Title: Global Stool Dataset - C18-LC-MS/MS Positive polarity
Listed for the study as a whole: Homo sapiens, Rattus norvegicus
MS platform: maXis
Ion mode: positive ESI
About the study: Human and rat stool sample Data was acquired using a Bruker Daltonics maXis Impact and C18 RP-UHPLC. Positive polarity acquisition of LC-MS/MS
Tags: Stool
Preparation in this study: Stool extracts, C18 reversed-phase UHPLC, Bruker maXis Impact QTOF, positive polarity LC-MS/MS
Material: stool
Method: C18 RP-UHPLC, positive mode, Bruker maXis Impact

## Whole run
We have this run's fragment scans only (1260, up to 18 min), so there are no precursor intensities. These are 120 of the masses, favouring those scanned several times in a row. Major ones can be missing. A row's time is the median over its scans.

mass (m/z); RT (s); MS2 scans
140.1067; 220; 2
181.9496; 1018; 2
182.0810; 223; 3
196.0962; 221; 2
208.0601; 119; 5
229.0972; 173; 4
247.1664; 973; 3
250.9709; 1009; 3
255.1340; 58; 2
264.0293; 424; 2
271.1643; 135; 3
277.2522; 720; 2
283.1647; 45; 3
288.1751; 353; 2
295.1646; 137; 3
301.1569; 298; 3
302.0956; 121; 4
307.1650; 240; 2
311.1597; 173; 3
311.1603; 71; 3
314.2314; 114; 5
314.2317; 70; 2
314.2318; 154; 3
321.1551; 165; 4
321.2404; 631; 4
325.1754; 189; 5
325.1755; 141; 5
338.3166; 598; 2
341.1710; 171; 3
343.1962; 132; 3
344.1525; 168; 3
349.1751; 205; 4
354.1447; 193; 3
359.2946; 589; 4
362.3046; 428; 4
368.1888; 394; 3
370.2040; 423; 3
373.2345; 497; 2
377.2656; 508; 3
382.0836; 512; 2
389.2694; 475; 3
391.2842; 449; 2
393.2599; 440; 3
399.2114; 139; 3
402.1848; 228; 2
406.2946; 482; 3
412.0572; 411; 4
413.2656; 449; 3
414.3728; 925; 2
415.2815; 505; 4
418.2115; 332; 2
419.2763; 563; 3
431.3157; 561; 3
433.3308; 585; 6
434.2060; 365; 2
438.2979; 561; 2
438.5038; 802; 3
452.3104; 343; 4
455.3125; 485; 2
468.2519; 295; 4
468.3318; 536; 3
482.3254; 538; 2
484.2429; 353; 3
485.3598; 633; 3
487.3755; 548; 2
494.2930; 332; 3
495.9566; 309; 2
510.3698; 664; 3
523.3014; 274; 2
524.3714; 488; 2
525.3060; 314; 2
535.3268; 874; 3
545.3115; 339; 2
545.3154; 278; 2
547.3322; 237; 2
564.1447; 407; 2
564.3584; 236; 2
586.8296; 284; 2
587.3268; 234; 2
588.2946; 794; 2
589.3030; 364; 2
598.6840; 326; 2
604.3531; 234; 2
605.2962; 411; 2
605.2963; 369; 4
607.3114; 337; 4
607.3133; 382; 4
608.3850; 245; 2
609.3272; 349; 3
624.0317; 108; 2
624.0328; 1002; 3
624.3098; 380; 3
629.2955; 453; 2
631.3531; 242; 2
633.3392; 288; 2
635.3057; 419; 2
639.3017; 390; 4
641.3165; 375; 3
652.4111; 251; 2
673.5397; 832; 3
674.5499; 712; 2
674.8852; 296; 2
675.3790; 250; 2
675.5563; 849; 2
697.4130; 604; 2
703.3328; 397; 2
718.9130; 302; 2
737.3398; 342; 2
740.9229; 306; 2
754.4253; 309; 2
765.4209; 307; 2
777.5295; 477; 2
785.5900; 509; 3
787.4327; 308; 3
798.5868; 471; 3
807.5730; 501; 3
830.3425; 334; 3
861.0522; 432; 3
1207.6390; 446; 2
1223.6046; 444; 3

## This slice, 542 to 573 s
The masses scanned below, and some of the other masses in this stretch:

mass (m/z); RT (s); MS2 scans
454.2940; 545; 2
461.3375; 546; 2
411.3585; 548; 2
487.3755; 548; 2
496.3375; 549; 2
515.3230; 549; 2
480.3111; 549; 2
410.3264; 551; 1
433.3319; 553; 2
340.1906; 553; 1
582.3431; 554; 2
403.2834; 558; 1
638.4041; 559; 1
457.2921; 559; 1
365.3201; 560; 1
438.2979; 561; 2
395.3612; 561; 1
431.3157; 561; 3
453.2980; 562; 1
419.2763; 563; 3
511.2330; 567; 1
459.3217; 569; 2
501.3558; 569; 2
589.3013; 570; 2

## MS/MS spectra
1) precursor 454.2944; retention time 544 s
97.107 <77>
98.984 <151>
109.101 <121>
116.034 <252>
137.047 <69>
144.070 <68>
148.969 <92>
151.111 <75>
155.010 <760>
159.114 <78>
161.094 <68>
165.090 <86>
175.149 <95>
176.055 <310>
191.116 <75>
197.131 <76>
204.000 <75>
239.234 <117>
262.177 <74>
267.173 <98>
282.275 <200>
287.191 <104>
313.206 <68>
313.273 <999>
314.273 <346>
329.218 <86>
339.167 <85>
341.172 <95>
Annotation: Level 3: LPE 16:0 | C21H44NO7P | [M+H]+.
Peak assignments:
98.984: H4O4P+
109.101: C8H13+
116.034: C4H6NO3+
151.111: C10H15O+
155.010: C3H8O5P+
165.090: C10H13O2+
197.131: C15H17+
313.273: C19H37O3+
341.172: C14H30O7P+

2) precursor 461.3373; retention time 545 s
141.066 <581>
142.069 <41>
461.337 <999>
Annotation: Ion formula probably C27H45N2O4+.
Peak assignments:
141.066: C6H9N2O2+
461.337: C27H45N2O4+ (precursor)

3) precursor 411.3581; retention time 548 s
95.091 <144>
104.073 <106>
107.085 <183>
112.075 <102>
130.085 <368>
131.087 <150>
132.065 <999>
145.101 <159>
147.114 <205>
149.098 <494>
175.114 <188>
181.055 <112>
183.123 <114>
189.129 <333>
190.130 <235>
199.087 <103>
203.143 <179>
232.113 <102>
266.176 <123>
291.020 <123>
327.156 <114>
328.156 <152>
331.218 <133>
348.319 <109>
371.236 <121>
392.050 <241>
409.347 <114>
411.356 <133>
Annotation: Ion formula probably C24H47N2O3+. This scan alone may not settle the call. Some main peaks are unassigned, so the spectrum may be mixed.

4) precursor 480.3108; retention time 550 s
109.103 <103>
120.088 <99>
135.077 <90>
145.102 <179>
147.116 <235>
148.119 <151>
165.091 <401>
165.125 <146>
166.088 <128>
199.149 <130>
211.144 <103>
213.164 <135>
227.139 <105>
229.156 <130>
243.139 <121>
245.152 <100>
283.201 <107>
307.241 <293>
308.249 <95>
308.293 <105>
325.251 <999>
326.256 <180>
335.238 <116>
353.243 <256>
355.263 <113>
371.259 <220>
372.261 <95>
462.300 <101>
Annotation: C30H42NO4+; most likely C30H41NO4 as [M+H]+. No structure assigned. This scan alone may not settle the call.
Peak assignments:
147.116: C11H15+
165.091: C10H13O2+
245.152: C16H21O2+
307.241: C23H31+
325.251: C23H33O+
355.263: C24H35O2+
371.259: C27H33N+•
462.300: C30H40NO3+ loss of H2O
Ranked candidates for C30H41NO4 [M+H]+:
CC(CCC(=O)Nc1ccc(O)cc1)C1CCC2C3CCC4CC(=O)CCC4(C)C3CC(=O)C12C (in silico) 0.07
CC(CCC(=O)Nc1ccccc1O)C1CCC2C3CCC4CC(=O)CCC4(C)C3CC(=O)C12C (in silico) 0.04
other 0.89

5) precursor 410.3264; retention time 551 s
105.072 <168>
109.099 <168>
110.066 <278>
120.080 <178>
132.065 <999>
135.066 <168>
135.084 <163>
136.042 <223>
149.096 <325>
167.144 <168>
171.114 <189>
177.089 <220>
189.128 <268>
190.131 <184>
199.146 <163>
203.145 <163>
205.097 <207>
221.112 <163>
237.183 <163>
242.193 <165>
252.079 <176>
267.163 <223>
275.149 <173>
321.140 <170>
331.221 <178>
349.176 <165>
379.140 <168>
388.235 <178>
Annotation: Composition C24H44NO4+; not identified further. Some main peaks are unassigned, so the spectrum may be mixed.

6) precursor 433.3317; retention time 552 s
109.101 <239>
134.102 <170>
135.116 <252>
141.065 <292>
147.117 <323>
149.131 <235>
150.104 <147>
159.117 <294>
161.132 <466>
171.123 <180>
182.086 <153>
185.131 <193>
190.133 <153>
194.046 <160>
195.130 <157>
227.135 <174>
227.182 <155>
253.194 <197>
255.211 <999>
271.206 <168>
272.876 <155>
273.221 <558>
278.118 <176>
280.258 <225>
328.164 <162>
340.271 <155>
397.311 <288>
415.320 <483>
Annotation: Composition C27H45O4+; not identified further.

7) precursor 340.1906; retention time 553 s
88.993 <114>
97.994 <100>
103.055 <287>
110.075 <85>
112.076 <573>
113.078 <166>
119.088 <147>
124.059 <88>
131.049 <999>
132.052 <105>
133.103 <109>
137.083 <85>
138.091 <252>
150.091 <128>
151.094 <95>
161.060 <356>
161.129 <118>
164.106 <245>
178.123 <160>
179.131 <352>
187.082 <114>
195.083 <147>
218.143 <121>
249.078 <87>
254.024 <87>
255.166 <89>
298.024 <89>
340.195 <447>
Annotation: Ion formula probably C21H26NO3+.
Peak assignments:
103.055: C8H7+
112.076: C6H10NO+
131.049: C9H7O+
138.091: C8H12NO+
150.091: C9H12NO+
161.060: C10H9O2+
164.106: C10H14NO+
178.123: C11H16NO+
179.131: C11H17NO+•

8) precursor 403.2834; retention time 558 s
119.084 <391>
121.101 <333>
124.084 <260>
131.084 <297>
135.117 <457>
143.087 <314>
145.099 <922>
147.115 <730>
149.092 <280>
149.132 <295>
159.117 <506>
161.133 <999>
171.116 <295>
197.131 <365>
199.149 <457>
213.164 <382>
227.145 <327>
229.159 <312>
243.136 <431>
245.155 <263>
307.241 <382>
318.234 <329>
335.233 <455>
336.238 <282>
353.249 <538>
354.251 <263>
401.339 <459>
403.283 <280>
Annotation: Composition C25H39O4+; not identified further.

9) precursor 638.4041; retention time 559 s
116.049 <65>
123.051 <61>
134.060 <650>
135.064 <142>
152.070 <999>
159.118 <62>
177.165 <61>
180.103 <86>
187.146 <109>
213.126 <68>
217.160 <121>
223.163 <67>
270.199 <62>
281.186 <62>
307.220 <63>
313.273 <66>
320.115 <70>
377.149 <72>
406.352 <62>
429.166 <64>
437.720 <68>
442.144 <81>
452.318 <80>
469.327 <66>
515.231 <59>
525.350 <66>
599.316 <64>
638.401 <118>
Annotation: Ion formula probably C38H56NO7+.
Peak assignments:
116.049: C8H6N+
134.060: C8H8NO+
152.070: C8H10NO2+
213.126: C15H17O+
313.273: C19H37O3+
406.352: C22H48NO5+
638.401: C38H56NO7+ (precursor)
Ranked candidates for C38H55NO7 [M+H]+:
CNc1ccccc1C(=O)OC1CC2(C)C(O)CC3(C)C(C(=O)CC4C5(C)CCC(O)C(C)(CO)C5CCC43C)C2CC1(C)C=O 0.07
CNc1ccccc1C(=O)OC1CC2(C)C(O)CC3(C)C4(C)CCC5C(C)(CO)C(O)CCC5(C)C4CC4OC43C2CC1(C)C=O 0.06
other 0.87

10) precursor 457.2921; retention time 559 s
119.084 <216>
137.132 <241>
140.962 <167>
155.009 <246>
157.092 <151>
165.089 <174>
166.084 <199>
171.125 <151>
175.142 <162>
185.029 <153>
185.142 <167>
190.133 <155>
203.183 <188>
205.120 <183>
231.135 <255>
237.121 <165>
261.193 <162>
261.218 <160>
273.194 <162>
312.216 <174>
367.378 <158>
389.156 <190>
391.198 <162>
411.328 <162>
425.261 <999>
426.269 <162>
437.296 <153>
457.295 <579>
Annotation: Low-mass fragments fit 137.132 C10H17+.

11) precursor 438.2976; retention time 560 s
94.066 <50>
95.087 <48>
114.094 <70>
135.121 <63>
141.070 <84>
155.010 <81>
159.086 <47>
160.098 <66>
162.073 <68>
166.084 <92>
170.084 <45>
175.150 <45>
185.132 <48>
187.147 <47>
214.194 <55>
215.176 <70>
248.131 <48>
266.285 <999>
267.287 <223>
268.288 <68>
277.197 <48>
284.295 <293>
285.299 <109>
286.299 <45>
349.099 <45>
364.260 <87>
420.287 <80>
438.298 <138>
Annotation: Composition C21H45NO6P+; not identified further.

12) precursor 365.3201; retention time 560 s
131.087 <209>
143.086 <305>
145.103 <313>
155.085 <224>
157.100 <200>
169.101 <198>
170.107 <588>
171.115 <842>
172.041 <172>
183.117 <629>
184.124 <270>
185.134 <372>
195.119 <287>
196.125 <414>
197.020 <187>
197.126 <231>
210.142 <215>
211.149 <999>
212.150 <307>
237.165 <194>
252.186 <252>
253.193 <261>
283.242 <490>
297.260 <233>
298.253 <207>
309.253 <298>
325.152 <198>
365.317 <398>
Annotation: Low-mass fragments fit 169.101 C13H13+, 157.100 C12H13+, 155.085 C12H11+.

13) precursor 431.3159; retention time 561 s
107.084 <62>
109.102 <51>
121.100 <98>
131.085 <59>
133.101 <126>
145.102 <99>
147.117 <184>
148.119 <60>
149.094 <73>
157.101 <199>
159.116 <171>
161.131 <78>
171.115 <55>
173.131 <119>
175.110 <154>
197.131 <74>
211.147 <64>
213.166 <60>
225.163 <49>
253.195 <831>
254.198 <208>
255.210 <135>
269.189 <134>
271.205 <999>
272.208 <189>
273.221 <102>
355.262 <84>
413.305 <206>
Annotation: Composition C27H43O4+; not identified further. Class: Steroids and steroid derivatives.
Peak assignments:
109.102: C8H13+
121.100: C9H13+
131.085: C10H11+
133.101: C10H13+
147.117: C11H15+
157.101: C12H13+
159.116: C12H15+
161.131: C12H17+
173.131: C13H17+
175.110: C12H15O+
197.131: C15H17+
225.163: C17H21+
253.195: C19H25+
255.210: C19H27+
269.189: C19H25O+
271.205: C19H27O+
273.221: C19H29O+
355.262: C24H35O2+ loss of C3H8O2
413.305: C27H41O3+ loss of H2O

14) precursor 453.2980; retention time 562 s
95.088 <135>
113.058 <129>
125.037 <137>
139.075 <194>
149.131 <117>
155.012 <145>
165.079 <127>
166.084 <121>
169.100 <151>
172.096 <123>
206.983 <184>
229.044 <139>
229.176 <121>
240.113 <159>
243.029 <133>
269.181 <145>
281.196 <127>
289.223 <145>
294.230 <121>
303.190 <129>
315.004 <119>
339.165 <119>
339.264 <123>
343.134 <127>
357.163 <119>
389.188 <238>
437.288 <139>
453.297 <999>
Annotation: Ion formula probably C27H42NaO4+. This ion alone may not settle the call. Some main peaks are unassigned, so the spectrum may be mixed.

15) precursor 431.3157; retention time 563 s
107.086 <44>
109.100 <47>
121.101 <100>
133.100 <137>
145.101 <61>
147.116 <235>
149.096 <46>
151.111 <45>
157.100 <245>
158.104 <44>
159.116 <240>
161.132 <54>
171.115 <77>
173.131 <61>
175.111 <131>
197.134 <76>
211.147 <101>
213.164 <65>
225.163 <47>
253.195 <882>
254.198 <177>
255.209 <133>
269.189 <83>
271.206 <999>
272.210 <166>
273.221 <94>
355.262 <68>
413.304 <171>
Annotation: Composition C27H43O4+; not identified further.
Peak assignments:
107.086: C8H11+
109.100: C8H13+
121.101: C9H13+
133.100: C10H13+
145.101: C11H13+
147.116: C11H15+
149.096: C10H13O+
151.111: C10H15O+
157.100: C12H13+
159.116: C12H15+
161.132: C12H17+
171.115: C13H15+
173.131: C13H17+
175.111: C12H15O+
211.147: C16H19+
225.163: C17H21+
253.195: C19H25+
255.209: C19H27+
269.189: C19H25O+
271.206: C19H27O+
273.221: C19H29O+
355.262: C24H35O2+ loss of C3H8O2
413.304: C27H41O3+ loss of H2O

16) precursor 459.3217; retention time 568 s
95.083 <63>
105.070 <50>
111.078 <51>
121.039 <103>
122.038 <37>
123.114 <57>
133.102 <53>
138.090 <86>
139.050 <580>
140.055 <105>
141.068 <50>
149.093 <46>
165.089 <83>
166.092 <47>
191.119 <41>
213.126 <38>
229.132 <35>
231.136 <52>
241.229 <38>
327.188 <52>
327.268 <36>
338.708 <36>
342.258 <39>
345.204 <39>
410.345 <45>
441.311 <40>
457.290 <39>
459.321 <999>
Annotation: Composition C27H43N2O4+; not identified further.
Peak assignments:
105.070: C8H9+
121.039: C6H5N2O+
138.090: C8H12NO+
139.050: C6H7N2O2+
149.093: C5H13N2O3+
213.126: C15H17O+
229.132: C14H17N2O+
231.136: C15H19O2+
327.268: C23H35O+
441.311: C27H41N2O3+ loss of H2O
459.321: C27H43N2O4+ (precursor)
Ranked candidates for C27H42N2O4 [M+H]+:
COCC12CCC(C)(O)CC1CCC1C3CCC(C(=O)Cn4cc(OC)cn4)C3(C)CCC12 0.20
COCC1(O)CCC2(C)C(CCC3C2CCC2(C)C(C(=O)Cn4cc(OC)cn4)CCC32)C1 0.07
other 0.73

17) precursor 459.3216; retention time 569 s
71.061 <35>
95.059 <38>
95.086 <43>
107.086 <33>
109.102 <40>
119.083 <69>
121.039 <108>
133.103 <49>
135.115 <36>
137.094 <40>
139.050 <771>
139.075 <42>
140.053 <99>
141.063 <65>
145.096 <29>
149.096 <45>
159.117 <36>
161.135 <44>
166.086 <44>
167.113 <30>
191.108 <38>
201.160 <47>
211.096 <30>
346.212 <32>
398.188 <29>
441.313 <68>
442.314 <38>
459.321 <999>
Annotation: Ion formula probably C27H43N2O4+.
Peak assignments:
71.061: C3H7N2+
95.059: C5H7N2+
95.086: C7H11+
107.086: C8H11+
109.102: C8H13+
121.039: C6H5N2O+
139.050: C6H7N2O2+
139.075: C8H11O2+
149.096: C10H13O+
159.117: C12H15+
166.086: C9H12NO2+
201.160: C10H21N2O2+
459.321: C27H43N2O4+ (precursor)
Ranked candidates for C27H42N2O4 [M+H]+:
COCC12CCC(C)(O)CC1CCC1C3CCC(C(=O)Cn4cc(OC)cn4)C3(C)CCC12 0.15
COCC1(O)CCC2(C)C(CCC3C2CCC2(C)C(C(=O)Cn4cc(OC)cn4)CCC32)C1 0.10
other 0.75

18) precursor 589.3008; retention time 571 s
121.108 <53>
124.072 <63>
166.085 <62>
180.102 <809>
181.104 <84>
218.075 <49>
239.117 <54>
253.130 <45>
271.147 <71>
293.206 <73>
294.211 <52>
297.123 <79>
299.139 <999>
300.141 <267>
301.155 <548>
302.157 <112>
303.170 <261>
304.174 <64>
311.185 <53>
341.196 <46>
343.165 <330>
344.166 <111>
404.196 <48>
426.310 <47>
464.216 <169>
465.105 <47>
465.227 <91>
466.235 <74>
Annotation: Tentatively C=CC1=C(C)C(Cc2[nH]c(Cc3[nH]c(C=C4NC(=O)C(C)=C4CC)c(C)c3CCC(=O)O)c(CCC(=O)O)c2C)NC1=O or a related isomer (C33H40N4O6, [M+H]+). Class: Tetrapyrroles and derivatives.
Peak assignments:
166.085: C9H12NO2+
239.117: C15H15N2O+
271.147: C21H19+
293.206: C13H29N2O5+
297.123: C17H17N2O3+
299.139: C17H19N2O3+
301.155: C17H21N2O3+
303.170: C17H23N2O3+
343.165: C19H23N2O4+
404.196: C24H26N3O3+
464.216: C26H30N3O5+
465.227: C28H33O6+
466.235: C31H32NO3+

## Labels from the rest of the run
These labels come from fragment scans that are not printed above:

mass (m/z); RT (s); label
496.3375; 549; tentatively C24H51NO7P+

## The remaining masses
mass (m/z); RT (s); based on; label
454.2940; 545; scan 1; LPE 16:0, C21H44NO7P [M+H]+
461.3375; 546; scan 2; tentatively C27H45N2O4+
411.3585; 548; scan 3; tentatively C24H47N2O3+ (the spectrum may be mixed)
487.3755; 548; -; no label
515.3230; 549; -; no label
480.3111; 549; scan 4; probably C30H41NO4 [M+H]+
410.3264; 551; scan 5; probably C24H44NO4+ (the spectrum may be mixed)
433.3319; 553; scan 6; probably C27H45O4+
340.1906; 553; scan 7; tentatively C21H26NO3+
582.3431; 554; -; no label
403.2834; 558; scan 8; probably C25H39O4+
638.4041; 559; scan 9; tentatively C38H56NO7+
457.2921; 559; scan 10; no label
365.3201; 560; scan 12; no label
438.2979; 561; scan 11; probably C21H45NO6P+
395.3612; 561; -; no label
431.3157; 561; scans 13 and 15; C27H43O4+
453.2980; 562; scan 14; tentatively C27H42NaO4+ (the spectrum may be mixed)
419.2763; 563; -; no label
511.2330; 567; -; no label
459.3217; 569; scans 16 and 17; C27H43N2O4+
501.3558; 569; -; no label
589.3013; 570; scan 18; tentatively C=CC1=C(C)C(Cc2[nH]c(Cc3[nH]c(C=C4NC(=O)C(C)=C4CC)c(C)c3CCC(=O)O)c(CCC(=O)O)c2C)NC1=O or an isomer, C33H40N4O6 [M+H]+